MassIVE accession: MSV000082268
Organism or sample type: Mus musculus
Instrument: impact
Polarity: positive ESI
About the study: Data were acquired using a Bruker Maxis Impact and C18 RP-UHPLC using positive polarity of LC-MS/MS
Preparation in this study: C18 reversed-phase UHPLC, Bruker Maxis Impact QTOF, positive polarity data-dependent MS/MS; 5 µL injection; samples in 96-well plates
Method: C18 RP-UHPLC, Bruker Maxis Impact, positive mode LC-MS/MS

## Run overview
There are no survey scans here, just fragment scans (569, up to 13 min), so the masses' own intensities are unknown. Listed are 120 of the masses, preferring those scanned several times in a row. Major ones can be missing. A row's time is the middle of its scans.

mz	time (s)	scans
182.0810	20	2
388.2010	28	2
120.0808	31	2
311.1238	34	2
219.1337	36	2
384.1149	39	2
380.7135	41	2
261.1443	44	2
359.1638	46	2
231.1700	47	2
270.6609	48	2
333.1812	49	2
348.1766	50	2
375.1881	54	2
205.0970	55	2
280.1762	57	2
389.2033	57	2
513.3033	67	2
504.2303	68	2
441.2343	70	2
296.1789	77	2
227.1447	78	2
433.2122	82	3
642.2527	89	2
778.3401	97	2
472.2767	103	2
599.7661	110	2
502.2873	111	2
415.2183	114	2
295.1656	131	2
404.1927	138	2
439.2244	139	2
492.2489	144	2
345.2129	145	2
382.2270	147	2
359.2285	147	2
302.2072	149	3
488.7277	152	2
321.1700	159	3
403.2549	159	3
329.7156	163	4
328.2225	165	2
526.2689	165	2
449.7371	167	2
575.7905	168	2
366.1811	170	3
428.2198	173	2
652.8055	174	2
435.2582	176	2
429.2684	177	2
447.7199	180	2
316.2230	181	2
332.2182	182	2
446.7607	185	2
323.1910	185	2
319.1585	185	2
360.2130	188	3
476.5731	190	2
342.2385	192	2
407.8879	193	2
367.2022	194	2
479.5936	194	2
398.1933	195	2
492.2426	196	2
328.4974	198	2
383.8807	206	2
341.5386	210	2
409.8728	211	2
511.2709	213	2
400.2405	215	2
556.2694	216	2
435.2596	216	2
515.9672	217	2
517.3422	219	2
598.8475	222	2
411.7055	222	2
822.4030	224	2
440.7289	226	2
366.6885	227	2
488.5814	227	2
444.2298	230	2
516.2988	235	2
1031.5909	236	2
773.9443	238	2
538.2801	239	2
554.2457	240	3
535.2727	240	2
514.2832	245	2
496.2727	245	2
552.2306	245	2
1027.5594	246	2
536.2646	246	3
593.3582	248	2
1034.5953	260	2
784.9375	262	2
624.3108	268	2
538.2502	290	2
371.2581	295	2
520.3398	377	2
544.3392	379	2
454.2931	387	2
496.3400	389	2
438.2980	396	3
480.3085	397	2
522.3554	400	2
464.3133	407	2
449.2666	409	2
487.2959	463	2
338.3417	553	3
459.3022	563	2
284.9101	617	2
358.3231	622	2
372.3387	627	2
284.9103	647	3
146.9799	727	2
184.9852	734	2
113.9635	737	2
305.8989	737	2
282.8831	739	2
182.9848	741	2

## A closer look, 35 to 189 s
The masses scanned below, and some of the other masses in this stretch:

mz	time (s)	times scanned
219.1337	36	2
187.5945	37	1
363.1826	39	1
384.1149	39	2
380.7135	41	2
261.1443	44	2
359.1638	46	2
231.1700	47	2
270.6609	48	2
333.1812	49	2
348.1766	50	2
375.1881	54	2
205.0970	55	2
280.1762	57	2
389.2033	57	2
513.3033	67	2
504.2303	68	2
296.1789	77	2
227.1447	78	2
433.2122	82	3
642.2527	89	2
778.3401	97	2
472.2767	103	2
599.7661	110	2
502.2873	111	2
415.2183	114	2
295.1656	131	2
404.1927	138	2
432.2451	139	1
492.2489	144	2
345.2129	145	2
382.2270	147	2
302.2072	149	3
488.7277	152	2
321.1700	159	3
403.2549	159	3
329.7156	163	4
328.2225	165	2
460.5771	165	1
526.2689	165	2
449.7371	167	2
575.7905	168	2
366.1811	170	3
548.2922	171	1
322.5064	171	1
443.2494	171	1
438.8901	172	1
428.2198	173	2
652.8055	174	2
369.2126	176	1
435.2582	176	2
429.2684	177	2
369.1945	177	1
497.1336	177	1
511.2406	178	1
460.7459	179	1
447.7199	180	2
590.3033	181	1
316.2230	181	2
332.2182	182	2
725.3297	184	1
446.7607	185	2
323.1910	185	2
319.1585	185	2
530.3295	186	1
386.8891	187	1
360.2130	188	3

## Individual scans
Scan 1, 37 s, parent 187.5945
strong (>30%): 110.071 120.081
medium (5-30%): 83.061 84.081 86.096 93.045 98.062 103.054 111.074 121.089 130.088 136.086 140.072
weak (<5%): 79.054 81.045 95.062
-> No formula scored well. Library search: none.

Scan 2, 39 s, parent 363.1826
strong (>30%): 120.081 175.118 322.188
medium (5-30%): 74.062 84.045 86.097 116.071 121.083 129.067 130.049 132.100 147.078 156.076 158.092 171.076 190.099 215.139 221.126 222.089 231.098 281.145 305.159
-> Low-mass fragments fit 158.092 C6H12N3O2+, 156.076 C6H10N3O2+, 130.049 C5H8NO3+, 116.071 C5H10NO2+. No formula scored well. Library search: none.

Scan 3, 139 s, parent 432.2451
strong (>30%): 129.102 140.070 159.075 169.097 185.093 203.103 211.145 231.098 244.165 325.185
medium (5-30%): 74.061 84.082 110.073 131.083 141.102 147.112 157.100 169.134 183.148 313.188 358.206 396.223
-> Best ion formula, uncertain: C18H34N5O7+. Estimated probability 0.50.
Fragment ions:
- 140.070 C7H10NO2+
- 141.102 C7H13N2O+
- 157.100 C12H13+
- 169.097 C8H13N2O2+
- 169.134 C9H17N2O+
- 183.148 C10H19N2O+
- 185.093 C8H13N2O3+
- 203.103 C8H15N2O4+
- 211.145 C11H19N2O2+
- 244.165 C11H22N3O3+
- 396.223 C18H30N5O5+ (2 H2O lost)

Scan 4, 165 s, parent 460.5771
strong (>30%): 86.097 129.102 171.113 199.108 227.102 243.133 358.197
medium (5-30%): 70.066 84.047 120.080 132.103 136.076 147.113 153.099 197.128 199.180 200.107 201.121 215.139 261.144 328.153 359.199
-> Low-mass fragments fit 171.113 C8H15N2O2+, 136.076 C8H10NO+, 86.097 C5H12N+. Commonly read as 136.076 (tyrosine immonium), 86.097 (leucine or isoleucine immonium), though other structures fit. No formula scored well. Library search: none.

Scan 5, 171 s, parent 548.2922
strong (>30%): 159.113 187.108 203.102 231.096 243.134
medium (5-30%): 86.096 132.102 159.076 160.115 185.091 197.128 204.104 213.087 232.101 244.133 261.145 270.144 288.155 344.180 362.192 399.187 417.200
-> Best ion formula, uncertain: C23H42N5O10+. Estimated probability 0.77.
Fragment ions:
- 86.096 C5H12N+
- 132.102 C6H14NO2+
- 159.076 C6H11N2O3+
- 159.113 C7H15N2O2+
- 185.091 C6H11N5O2+•
- 187.108 C8H15N2O3+
- 197.128 C10H17N2O2+
- 203.102 C8H15N2O4+
- 213.087 C9H13N2O4+
- 231.096 C9H15N2O5+
- 243.134 C11H19N2O4+
- 244.133 C15H18NO2+
- 261.145 C11H21N2O5+
- 270.144 C12H20N3O4+
- 288.155 C12H22N3O5+
- 344.180 C15H26N3O6+
- 362.192 C15H28N3O7+
- 399.187 C17H27N4O7+
Possible structures for C23H41N5O10 [M+H]+ (probability):
- CCC(C)C(N)C(=O)NC(CC(=O)O)C(=O)NC(CC(C)C)C(=O)NC(C(=O)NC(CO)C(=O)O)C(C)O (0.06)
- CCC(C)C(NC(=O)C(CO)NC(=O)C(CO)NC(=O)C(N)CC(C)C)C(=O)NC(CCC(=O)O)C(=O)O (0.04)
- not listed (0.90)

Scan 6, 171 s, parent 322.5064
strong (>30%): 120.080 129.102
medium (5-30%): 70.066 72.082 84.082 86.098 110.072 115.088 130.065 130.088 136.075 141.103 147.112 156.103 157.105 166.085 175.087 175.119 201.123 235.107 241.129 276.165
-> No formula scored well. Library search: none.

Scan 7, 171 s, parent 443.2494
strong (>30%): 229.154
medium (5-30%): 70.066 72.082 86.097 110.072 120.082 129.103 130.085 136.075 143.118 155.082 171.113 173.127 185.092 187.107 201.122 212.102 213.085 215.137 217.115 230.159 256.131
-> Ion C20H35N4O7+, likely [M+H]+ of C20H34N4O7; structure open. Estimated probability 0.88.
Fragment ions:
- 70.066 C4H8N+
- 86.097 C5H12N+
- 110.072 C5H8N3+
- 136.075 C8H10NO+
- 143.118 C7H15N2O+
- 155.082 C7H11N2O2+
- 171.113 C8H15N2O2+
- 173.127 C8H17N2O2+
- 185.092 C8H13N2O3+
- 187.107 C8H15N2O3+
- 212.102 C9H14N3O3+
- 229.154 C11H21N2O3+
Possible structures for C20H34N4O7 [M+H]+ (probability):
- CCC(C)C(NC(=O)C1CCCN1C(=O)C(CC(=O)O)NC(=O)C(N)C(C)C)C(=O)O (in silico) (0.07)
- CC(C)CC(NC(=O)C1CCCN1C(=O)C(CC(=O)O)NC(=O)C(N)C(C)C)C(=O)O (in silico) (0.06)
- not listed (0.87)

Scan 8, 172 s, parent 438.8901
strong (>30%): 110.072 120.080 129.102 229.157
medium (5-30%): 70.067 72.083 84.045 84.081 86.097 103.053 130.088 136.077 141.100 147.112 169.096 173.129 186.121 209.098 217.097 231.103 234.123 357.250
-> Low-mass fragments fit 84.045 C4H6NO+. No formula scored well. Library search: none.

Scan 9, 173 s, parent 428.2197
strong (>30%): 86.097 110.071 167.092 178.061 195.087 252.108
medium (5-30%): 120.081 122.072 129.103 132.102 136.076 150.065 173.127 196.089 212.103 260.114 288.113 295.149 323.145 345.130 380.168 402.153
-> Low-mass fragments fit 150.065 C7H8N3O+, 136.076 C8H10NO+, 132.102 C6H14NO2+, 110.071 C5H8N3+. Commonly read as 110.071 (histidine immonium), though other structures fit. No formula scored well. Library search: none.

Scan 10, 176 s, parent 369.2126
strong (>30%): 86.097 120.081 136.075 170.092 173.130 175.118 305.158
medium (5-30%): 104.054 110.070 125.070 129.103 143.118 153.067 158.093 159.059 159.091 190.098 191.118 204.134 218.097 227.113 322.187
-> Low-mass fragments fit 170.092 C7H12N3O2+, 159.091 C10H11N2+, 143.118 C7H15N2O+, 86.097 C5H12N+. Commonly read as 159.091 (tryptophan immonium), 86.097 (leucine or isoleucine immonium), though other structures fit. No formula scored well. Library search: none.

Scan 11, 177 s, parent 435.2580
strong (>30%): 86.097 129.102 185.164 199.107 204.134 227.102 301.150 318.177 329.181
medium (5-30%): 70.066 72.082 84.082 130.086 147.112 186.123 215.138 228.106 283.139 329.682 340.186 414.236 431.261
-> Low-mass fragments fit 147.112 C6H15N2O2+, 130.086 C6H12NO2+. No formula scored well. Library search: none.

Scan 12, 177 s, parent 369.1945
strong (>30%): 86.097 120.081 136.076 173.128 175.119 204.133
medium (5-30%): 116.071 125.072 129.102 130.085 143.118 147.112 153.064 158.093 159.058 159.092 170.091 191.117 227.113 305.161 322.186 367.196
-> Low-mass fragments fit 159.092 C10H11N2+, 147.112 C6H15N2O2+, 143.118 C7H15N2O+, 136.076 C8H10NO+, 116.071 C5H10NO2+. Commonly read as 136.076 (tyrosine immonium), though other structures fit. No formula scored well. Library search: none.

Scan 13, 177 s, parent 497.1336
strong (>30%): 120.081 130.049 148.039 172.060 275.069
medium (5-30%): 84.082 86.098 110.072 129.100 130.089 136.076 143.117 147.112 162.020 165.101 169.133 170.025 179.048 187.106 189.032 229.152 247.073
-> Best ion formula, uncertain: C20H25N4O9S+. Estimated probability 0.65.
Fragment ions:
- 110.072 C5H8N3+
- 130.049 C5H8NO3+
- 136.076 C8H10NO+
- 143.117 C7H15N2O+
- 147.112 C6H15N2O2+
- 148.039 C8H6NO2+
- 169.133 C9H17N2O+
- 172.060 C7H10NO4+
- 189.032 C6H9N2O3S+
- 247.073 C15H9N3O+•

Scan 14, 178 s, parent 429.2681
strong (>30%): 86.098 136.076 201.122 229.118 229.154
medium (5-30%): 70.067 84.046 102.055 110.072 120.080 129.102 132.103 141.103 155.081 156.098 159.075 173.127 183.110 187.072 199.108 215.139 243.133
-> Best ion formula, uncertain: C20H37N4O6+. Estimated probability 0.90.
Fragment ions:
- 102.055 C4H8NO2+
- 110.072 C5H8N3+
- 136.076 C8H10NO+
- 141.103 C7H13N2O+
- 155.081 C7H11N2O2+
- 187.072 C7H11N2O4+
- 199.108 C9H15N2O3+
- 201.122 C9H17N2O3+
- 215.139 C10H19N2O3+
- 229.118 C10H17N2O4+
- 229.154 C11H21N2O3+
- 243.133 C11H19N2O4+

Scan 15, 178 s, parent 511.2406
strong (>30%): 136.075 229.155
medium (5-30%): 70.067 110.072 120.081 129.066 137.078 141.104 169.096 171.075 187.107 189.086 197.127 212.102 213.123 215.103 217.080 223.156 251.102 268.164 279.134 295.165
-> Low-mass fragments fit 129.066 C5H9N2O2+. No formula scored well. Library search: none.

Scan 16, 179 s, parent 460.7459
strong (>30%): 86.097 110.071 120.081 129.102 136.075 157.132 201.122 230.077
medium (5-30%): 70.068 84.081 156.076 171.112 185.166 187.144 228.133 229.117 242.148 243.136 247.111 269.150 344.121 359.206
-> Low-mass fragments fit 156.076 C6H10N3O2+, 136.075 C8H10NO+, 110.071 C5H8N3+, 84.081 C5H10N+. Commonly read as 136.075 (tyrosine immonium), 110.071 (histidine immonium), 84.081 (lysine or pipecolate immonium), though other structures fit. No formula scored well. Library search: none.

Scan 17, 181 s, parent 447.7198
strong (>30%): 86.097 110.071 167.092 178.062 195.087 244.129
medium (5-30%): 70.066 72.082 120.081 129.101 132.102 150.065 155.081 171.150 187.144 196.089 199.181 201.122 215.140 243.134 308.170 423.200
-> Low-mass fragments fit 132.102 C6H14NO2+, 110.071 C5H8N3+. Commonly read as 110.071 (histidine immonium), though other structures fit. No formula scored well. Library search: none.

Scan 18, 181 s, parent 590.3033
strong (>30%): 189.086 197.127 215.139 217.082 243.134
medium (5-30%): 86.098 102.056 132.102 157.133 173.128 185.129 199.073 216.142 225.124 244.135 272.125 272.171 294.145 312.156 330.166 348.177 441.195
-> Best ion formula, uncertain: C25H44N5O11+. Estimated probability 0.60.
Fragment ions:
- 132.102 C6H14NO2+
- 157.133 C8H17N2O+
- 173.128 C8H17N2O2+
- 185.129 C9H17N2O2+
- 189.086 C7H13N2O4+
- 197.127 C10H17N2O2+
- 215.139 C10H19N2O3+
- 217.082 C8H13N2O5+
- 225.124 C11H17N2O3+
- 243.134 C11H19N2O4+
- 272.125 C11H18N3O5+
- 272.171 C11H22N5O3+
- 294.145 C14H20N3O4+
- 312.156 C14H22N3O5+
- 330.166 C14H24N3O6+

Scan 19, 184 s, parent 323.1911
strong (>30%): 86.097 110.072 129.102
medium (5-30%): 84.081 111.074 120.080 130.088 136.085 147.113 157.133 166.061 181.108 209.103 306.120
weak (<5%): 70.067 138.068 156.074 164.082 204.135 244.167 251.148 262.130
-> Low-mass fragments fit 157.133 C8H17N2O+. No formula scored well. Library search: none.

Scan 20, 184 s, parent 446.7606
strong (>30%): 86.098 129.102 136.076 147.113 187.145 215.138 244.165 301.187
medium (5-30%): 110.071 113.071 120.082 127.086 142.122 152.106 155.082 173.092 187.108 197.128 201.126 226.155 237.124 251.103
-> Low-mass fragments fit 173.092 C7H13N2O3+, 147.113 C6H15N2O2+, 142.122 C8H16NO+, 136.076 C8H10NO+, 113.071 C5H9N2O+, 110.071 C5H8N3+. Commonly read as 136.076 (tyrosine immonium), though other structures fit. No formula scored well. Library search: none.

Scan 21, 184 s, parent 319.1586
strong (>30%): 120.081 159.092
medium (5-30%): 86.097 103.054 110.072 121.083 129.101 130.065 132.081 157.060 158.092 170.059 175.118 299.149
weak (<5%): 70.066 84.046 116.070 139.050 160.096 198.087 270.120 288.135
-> Low-mass fragments fit 159.092 C10H11N2+, 157.060 C6H9N2O3+, 132.081 C9H10N+, 130.065 C9H8N+, 103.054 C8H7+. Commonly read as 159.092 (tryptophan immonium), though other structures fit. No formula scored well. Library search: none.

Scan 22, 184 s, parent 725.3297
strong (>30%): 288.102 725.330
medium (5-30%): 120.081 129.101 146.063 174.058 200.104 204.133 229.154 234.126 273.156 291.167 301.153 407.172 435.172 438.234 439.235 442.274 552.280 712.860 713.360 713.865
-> No formula scored well. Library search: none.

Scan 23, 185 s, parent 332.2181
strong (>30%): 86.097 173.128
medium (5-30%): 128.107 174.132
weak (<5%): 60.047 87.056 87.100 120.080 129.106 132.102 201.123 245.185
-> Ion C15H30N3O5+, likely [M+H]+ of C15H29N3O5; structure open. Estimated probability 0.98.
Fragment ions:
- 86.097 C5H12N+
- 128.107 C7H14NO+
- 132.102 C6H14NO2+
- 173.128 C8H17N2O2+
Possible structures for C15H29N3O5 [M+H]+ (probability):
- Ser-Ile-Ile, CCC(C)C(NC(=O)C(NC(=O)C(N)CO)C(C)CC)C(=O)O (0.16)
- Ser-Ile-Leu, CCC(C)C(NC(=O)C(N)CO)C(=O)NC(CC(C)C)C(=O)O (0.10)
- Ser-Leu-Leu, CC(C)CC(NC(=O)C(CC(C)C)NC(=O)C(N)CO)C(=O)O (0.04)
- Ser-Leu-Ile, CCC(C)C(NC(=O)C(CC(C)C)NC(=O)C(N)CO)C(=O)O (0.04)
- not listed (0.66)

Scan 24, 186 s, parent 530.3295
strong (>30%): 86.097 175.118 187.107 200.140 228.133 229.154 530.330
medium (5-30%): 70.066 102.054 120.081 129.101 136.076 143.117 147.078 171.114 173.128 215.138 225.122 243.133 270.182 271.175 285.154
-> Best ion formula, uncertain: C23H44N7O7+. A better scan would help confirm this. Estimated probability 0.71.
Fragment ions:
- 86.097 C5H12N+
- 102.054 C4H8NO2+
- 136.076 C8H10NO+
- 143.117 C7H15N2O+
- 173.128 C8H17N2O2+
- 187.107 C8H15N2O3+
- 200.140 C9H18N3O2+
- 215.138 C10H19N2O3+
- 225.122 C11H17N2O3+
- 228.133 C8H16N6O2+•
- 229.154 C11H21N2O3+
- 243.133 C9H17N5O3+•
- 271.175 C12H23N4O3+
- 530.330 C23H44N7O7+ (precursor)

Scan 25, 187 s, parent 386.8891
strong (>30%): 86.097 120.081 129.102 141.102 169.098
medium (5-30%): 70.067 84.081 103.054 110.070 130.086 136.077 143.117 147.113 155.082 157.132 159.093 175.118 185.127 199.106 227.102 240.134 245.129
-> Low-mass fragments fit 155.082 C7H11N2O2+, 147.113 C6H15N2O2+, 143.117 C7H15N2O+, 130.086 C6H12NO2+, 103.054 C8H7+, 84.081 C5H10N+. Commonly read as 84.081 (lysine or pipecolate immonium), though other structures fit. No formula scored well. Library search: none.

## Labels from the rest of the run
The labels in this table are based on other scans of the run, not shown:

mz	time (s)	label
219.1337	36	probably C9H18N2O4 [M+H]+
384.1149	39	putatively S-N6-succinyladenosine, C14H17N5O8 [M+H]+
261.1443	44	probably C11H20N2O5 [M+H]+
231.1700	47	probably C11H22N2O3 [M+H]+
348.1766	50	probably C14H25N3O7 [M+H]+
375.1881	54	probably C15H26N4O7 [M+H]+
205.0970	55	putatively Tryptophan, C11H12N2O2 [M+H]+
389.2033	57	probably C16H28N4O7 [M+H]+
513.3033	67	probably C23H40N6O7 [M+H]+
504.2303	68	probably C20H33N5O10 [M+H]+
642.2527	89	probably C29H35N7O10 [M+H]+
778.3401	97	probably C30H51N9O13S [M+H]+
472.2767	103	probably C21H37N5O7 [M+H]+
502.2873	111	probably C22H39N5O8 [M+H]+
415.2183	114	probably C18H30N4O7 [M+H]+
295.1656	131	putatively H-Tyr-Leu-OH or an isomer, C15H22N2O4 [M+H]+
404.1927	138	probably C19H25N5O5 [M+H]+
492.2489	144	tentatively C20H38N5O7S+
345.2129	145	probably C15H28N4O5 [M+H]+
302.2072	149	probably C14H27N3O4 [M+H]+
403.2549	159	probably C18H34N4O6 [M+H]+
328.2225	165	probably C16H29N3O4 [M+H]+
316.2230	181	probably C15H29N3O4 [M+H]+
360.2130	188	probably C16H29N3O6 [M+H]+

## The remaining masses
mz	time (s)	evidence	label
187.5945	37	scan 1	no label
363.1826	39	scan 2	no label
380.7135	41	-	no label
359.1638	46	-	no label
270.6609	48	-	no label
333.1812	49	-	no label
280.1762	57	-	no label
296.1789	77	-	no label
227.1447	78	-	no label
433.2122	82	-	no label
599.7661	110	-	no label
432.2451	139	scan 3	tentatively C18H34N5O7+
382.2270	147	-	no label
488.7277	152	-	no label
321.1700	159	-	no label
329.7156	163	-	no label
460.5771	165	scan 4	no label
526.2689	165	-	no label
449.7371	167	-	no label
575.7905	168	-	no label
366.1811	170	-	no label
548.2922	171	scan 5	tentatively C23H42N5O10+
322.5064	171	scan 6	no label
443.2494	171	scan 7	probably C20H34N4O7 [M+H]+
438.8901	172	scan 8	no label
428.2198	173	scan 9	no label
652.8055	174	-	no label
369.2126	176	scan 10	no label
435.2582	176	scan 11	no label
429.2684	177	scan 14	tentatively C20H37N4O6+
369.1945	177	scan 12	no label
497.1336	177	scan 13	tentatively C20H25N4O9S+
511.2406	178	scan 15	no label
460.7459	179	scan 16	no label
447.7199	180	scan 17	no label
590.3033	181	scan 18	tentatively C25H44N5O11+
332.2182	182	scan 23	probably C15H29N3O5 [M+H]+
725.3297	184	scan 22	no label
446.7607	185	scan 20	no label
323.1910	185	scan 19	no label
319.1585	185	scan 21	no label
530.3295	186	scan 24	tentatively C23H44N7O7+
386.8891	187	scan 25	no label